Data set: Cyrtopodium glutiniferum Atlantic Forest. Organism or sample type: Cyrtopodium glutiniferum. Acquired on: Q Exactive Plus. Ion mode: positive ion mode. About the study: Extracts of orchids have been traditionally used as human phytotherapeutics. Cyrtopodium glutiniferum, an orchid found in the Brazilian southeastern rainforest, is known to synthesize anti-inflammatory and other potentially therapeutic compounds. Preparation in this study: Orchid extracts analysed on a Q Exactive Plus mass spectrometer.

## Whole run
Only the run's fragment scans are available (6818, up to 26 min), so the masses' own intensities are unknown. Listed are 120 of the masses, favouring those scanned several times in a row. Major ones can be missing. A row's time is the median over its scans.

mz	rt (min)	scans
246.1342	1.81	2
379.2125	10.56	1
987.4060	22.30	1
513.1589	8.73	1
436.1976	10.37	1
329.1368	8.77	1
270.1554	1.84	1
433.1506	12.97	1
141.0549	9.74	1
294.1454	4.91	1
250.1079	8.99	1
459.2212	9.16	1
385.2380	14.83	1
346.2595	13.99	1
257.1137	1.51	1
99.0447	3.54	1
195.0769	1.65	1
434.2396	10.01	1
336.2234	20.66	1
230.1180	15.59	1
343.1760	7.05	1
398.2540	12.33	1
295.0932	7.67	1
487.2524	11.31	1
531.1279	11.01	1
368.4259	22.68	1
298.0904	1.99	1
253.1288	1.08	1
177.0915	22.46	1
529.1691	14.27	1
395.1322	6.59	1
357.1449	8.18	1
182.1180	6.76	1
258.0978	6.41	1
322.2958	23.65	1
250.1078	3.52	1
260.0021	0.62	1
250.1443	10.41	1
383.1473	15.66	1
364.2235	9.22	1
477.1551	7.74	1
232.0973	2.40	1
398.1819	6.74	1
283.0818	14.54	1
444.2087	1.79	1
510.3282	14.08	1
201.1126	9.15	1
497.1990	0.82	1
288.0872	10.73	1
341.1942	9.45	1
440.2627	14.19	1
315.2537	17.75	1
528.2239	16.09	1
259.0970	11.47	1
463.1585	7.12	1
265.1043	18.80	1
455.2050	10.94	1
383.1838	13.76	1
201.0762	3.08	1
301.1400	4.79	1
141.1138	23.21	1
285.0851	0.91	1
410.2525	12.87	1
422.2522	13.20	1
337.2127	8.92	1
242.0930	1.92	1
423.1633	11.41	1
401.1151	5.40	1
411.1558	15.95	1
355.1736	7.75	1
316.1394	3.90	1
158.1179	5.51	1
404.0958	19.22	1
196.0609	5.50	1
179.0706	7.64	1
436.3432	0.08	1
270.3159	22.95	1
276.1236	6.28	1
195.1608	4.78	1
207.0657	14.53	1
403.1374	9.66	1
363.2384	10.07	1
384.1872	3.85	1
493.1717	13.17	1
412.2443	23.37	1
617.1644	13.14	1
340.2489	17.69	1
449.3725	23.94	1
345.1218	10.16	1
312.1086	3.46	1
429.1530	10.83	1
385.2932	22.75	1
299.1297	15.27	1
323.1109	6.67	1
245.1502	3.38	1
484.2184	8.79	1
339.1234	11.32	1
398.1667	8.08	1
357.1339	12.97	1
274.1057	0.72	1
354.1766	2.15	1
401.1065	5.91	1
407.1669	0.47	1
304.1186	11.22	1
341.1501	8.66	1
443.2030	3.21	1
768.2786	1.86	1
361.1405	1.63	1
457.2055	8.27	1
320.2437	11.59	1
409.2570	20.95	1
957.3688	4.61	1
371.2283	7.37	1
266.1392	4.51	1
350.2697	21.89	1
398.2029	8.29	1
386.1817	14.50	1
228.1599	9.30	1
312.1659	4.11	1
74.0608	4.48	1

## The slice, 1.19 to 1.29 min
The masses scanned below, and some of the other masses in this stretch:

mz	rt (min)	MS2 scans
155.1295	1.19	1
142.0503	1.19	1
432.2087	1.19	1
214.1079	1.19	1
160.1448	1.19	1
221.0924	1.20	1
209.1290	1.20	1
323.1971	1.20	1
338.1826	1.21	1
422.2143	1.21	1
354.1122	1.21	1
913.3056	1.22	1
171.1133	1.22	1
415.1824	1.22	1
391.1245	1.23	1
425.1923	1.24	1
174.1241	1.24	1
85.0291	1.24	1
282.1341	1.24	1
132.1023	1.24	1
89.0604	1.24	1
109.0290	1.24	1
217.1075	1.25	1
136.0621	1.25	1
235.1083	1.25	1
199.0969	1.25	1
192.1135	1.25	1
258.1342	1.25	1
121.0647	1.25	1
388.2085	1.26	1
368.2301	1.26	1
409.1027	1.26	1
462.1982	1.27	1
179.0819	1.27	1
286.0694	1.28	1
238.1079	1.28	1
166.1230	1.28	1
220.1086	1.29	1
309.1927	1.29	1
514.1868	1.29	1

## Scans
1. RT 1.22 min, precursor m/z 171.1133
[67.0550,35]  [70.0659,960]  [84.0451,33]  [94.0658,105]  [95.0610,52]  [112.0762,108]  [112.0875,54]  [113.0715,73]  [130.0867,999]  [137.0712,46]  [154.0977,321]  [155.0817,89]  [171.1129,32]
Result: Composition C8H15N2O2+; not identified further. (p = 0.99)

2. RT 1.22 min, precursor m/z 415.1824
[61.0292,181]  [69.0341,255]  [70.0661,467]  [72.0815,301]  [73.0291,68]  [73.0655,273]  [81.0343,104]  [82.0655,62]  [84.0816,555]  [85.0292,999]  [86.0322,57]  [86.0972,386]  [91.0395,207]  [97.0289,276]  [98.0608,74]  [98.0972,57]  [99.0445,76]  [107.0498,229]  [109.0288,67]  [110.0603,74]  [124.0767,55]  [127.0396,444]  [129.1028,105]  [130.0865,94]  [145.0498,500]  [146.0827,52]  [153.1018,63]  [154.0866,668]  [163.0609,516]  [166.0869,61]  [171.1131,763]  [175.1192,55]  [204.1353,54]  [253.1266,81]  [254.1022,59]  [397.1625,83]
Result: Small ions: 163.0609 C6H11O5+, 154.0866 C8H12NO2+, 127.0396 C6H7O3+, 85.0292 C4H5O2+, 84.0816 C5H10N+. Commonly read as 163.0609 (hexose oxonium), 84.0816 (lysine or pipecolate immonium), though other structures fit.

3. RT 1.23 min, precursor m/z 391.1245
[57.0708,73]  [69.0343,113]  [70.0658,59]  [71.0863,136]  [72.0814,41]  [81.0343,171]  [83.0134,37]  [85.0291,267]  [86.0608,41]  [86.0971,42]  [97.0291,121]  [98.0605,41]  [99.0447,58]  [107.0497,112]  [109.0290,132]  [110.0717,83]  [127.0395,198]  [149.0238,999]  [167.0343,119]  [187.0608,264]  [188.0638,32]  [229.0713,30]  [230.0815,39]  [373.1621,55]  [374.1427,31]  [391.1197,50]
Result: Likely formula C16H22O11 ([M+H]+, ion C16H23O11+). (p = 0.73)

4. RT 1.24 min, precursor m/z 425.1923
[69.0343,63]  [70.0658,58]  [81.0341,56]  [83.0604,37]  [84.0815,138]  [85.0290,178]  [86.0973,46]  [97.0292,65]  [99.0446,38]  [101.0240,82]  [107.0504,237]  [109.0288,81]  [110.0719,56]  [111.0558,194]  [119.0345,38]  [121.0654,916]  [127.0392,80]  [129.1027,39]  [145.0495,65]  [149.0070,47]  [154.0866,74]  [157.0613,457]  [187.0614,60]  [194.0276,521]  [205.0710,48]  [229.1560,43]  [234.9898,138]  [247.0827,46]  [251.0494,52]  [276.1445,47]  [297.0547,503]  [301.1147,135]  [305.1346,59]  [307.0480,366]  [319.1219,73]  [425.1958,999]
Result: Small ions: 157.0613 C6H9N2O3+, 121.0654 C8H9O+, 111.0558 C5H7N2O+, 85.0290 C4H5O2+, 84.0815 C5H10N+. Commonly read as 84.0815 (lysine or pipecolate immonium), though other structures fit.

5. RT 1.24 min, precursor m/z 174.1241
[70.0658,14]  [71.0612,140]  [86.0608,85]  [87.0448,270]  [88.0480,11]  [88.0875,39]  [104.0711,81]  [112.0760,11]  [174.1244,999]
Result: Likely formula C7H15N3O2 ([M+H]+, ion C7H16N3O2+). (p = 0.92).
Candidates for C7H15N3O2 [M+H]+, with the chance of each:
  4-[[amino(dimethylamino)methylidene]amino]butanoic acid, CN(C)C(N)=NCCCC(=O)O: 0.14
  other: 0.86

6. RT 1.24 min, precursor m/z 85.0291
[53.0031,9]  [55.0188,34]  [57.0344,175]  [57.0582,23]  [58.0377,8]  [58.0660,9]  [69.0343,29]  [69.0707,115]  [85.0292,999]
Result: Losses from the precursor: CO to 57.0344, CH2O to 55.0188. Small ions: 69.0343 C4H5O+.

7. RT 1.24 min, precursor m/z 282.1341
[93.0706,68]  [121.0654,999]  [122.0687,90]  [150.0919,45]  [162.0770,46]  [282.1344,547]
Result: Composition C14H20NO5+; not identified further. (p = 1.00)

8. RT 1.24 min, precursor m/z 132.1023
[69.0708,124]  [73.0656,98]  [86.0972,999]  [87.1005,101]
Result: Losses from the precursor: CH2O2 to 86.0972. Tentatively Leucine, CC(C)CC(N)C(=O)O or a related isomer (C6H13NO2, [M+H]+). (p = 0.51) Class: Carboxylic acids and derivatives.

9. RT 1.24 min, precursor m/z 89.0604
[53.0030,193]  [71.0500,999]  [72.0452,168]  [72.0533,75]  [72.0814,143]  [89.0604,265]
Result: Losses from the precursor: H2O to 71.0500. Small ions: 71.0500 C4H7O+.

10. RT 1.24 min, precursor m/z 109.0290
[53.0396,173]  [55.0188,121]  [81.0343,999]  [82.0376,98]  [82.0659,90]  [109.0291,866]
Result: Composition C6H5O2+; not identified further. (p = 1.00).
Candidates, with the chance of each:
  1,4-benzoquinone, O=C1C=CC(=O)C=C1 as [M+H]+: 0.27
  5-Hydroxymethyl-2-furancarboxaldehyde, O=Cc1ccc(CO)o1 as [M+H-H2O]+: 0.10
  1,2-Benzoquinone, O=C1C=CC=CC1=O as [M+H]+: 0.06
  other: 0.57

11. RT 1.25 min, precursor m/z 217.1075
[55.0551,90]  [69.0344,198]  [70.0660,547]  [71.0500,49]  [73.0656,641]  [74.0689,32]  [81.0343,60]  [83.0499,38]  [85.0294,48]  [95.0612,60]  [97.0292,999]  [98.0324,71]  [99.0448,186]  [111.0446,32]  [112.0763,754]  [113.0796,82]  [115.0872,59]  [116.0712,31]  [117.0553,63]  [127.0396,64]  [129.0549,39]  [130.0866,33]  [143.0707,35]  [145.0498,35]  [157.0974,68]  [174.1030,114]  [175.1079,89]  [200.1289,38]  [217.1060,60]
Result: Losses from the precursor: HNCO to 174.1030. Small ions: 174.1030 C10H12N3+, 112.0763 C6H10NO+, 99.0448 C5H7O2+, 97.0292 C5H5O2+, 73.0656 C4H9O+.

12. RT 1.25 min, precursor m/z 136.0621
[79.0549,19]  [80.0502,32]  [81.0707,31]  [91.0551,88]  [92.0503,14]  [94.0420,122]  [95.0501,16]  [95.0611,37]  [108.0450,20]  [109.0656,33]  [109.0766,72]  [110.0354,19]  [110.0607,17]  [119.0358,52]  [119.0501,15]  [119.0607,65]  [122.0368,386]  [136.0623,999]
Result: Losses from the precursor: NH3 to 119.0358. Composition C5H6N5+; not identified further.

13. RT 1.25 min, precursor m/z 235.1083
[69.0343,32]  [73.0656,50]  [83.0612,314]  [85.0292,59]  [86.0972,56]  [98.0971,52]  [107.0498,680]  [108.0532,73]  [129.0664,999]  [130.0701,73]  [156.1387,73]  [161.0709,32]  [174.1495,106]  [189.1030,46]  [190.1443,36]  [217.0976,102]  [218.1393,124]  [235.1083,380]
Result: Likely formula C12H14N2O3 ([M+H]+, ion C12H15N2O3+). (p = 0.77) Class: Carboxylic acids and derivatives.

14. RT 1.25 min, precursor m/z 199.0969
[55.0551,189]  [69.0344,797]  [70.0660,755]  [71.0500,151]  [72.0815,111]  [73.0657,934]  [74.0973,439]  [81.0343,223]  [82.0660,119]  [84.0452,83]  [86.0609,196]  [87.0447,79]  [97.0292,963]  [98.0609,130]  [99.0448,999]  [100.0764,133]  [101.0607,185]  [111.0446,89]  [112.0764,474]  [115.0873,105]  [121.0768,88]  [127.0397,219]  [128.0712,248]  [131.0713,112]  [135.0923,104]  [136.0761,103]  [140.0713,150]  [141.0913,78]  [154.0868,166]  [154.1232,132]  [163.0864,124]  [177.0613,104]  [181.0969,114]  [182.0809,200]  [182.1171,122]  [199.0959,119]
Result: Small ions: 128.0712 C6H10NO2+, 127.0397 C6H7O3+, 99.0448 C5H7O2+, 97.0292 C5H5O2+, 81.0343 C5H5O+.

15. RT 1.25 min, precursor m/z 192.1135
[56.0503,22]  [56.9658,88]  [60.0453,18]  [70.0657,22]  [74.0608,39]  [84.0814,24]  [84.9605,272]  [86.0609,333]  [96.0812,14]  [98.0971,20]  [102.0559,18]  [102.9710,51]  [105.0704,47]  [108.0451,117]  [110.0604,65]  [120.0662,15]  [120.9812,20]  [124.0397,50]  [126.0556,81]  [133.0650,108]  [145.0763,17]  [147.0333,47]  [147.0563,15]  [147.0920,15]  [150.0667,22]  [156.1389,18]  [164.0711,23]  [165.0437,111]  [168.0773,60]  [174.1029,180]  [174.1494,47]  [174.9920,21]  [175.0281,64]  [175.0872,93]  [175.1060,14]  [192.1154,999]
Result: Losses from the precursor: NH3 to 175.0872, H2O to 174.1029. Best ion formula, uncertain: C10H14N3O+. (p = 0.86)

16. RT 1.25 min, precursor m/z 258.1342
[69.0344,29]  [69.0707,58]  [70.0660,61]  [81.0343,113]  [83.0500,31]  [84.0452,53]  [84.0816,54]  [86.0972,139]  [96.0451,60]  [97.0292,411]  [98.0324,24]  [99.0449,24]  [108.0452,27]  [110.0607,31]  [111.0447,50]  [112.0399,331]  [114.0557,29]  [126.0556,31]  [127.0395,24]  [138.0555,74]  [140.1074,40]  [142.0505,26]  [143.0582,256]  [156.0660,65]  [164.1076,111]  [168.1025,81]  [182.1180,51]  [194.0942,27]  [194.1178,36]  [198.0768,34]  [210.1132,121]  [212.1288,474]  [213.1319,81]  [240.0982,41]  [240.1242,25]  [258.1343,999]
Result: Composition C12H20NO5+; not identified further. (p = 0.99) Class: Carboxylic acids and derivatives.

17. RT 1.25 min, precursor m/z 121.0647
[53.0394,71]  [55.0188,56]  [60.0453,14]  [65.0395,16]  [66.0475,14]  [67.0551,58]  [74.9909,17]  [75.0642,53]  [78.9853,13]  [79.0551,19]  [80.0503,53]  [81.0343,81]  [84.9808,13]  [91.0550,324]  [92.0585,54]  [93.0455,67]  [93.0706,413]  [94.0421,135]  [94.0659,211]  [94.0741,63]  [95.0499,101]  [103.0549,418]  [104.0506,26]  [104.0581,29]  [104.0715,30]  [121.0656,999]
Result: Composition C8H9O+; not identified further. (p = 1.00)

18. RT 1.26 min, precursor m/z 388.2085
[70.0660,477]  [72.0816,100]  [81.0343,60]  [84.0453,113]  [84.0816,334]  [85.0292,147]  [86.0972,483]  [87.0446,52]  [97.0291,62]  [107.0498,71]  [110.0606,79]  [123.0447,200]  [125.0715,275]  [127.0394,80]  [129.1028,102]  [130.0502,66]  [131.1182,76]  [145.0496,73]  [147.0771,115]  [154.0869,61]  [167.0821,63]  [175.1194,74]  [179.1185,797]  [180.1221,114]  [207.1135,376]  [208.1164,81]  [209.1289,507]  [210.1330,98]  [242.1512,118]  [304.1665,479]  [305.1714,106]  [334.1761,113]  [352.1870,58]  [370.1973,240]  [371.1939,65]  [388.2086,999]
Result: Losses from the precursor: C6H10O4 to 242.1512. Best ion formula, uncertain: C17H30N3O7+. (p = 0.53).
Candidates for C17H29N3O7 [M+H]+, with the chance of each:
  O=C(CNCCCCC1NC(=O)C2CCCN2C1=O)C(O)C(O)C(O)CO (in silico): 0.14
  other: 0.86

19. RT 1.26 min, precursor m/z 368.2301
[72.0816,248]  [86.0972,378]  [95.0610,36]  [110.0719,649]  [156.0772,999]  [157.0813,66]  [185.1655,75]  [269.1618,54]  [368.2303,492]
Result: Likely formula C17H29N5O4 ([M+H]+, ion C17H30N5O4+). (p = 0.99) Class: Polypeptides.

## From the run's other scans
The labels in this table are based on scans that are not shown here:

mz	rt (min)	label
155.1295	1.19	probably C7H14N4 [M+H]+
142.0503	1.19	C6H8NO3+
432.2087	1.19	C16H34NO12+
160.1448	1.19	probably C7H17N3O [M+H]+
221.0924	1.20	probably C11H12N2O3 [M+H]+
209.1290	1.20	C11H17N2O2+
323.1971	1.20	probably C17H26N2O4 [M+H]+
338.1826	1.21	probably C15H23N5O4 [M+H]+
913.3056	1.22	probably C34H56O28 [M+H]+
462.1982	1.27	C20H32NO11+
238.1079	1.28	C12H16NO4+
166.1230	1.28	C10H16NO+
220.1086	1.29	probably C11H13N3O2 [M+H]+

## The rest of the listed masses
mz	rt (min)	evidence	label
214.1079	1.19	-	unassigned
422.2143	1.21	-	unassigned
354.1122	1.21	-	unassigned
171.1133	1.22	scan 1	C8H15N2O2+
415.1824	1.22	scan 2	unassigned
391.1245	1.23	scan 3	probably C16H22O11 [M+H]+
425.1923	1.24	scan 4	unassigned
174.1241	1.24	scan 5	probably C7H15N3O2 [M+H]+
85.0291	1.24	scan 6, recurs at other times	unassigned (perhaps background, or a peak's tail)
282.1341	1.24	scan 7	C14H20NO5+
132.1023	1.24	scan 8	tentatively Leucine or an isomer, C6H13NO2 [M+H]+
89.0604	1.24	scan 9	unassigned
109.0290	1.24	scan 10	C6H5O2+
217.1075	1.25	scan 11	unassigned
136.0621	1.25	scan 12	probably C5H6N5+
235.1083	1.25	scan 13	probably C12H14N2O3 [M+H]+
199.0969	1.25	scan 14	unassigned
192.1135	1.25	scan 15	tentatively C10H14N3O+
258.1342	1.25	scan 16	C12H20NO5+
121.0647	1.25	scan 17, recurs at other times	C8H9O+ (perhaps background, or a peak's tail)
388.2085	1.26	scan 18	tentatively C17H30N3O7+
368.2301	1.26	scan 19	probably C17H29N5O4 [M+H]+
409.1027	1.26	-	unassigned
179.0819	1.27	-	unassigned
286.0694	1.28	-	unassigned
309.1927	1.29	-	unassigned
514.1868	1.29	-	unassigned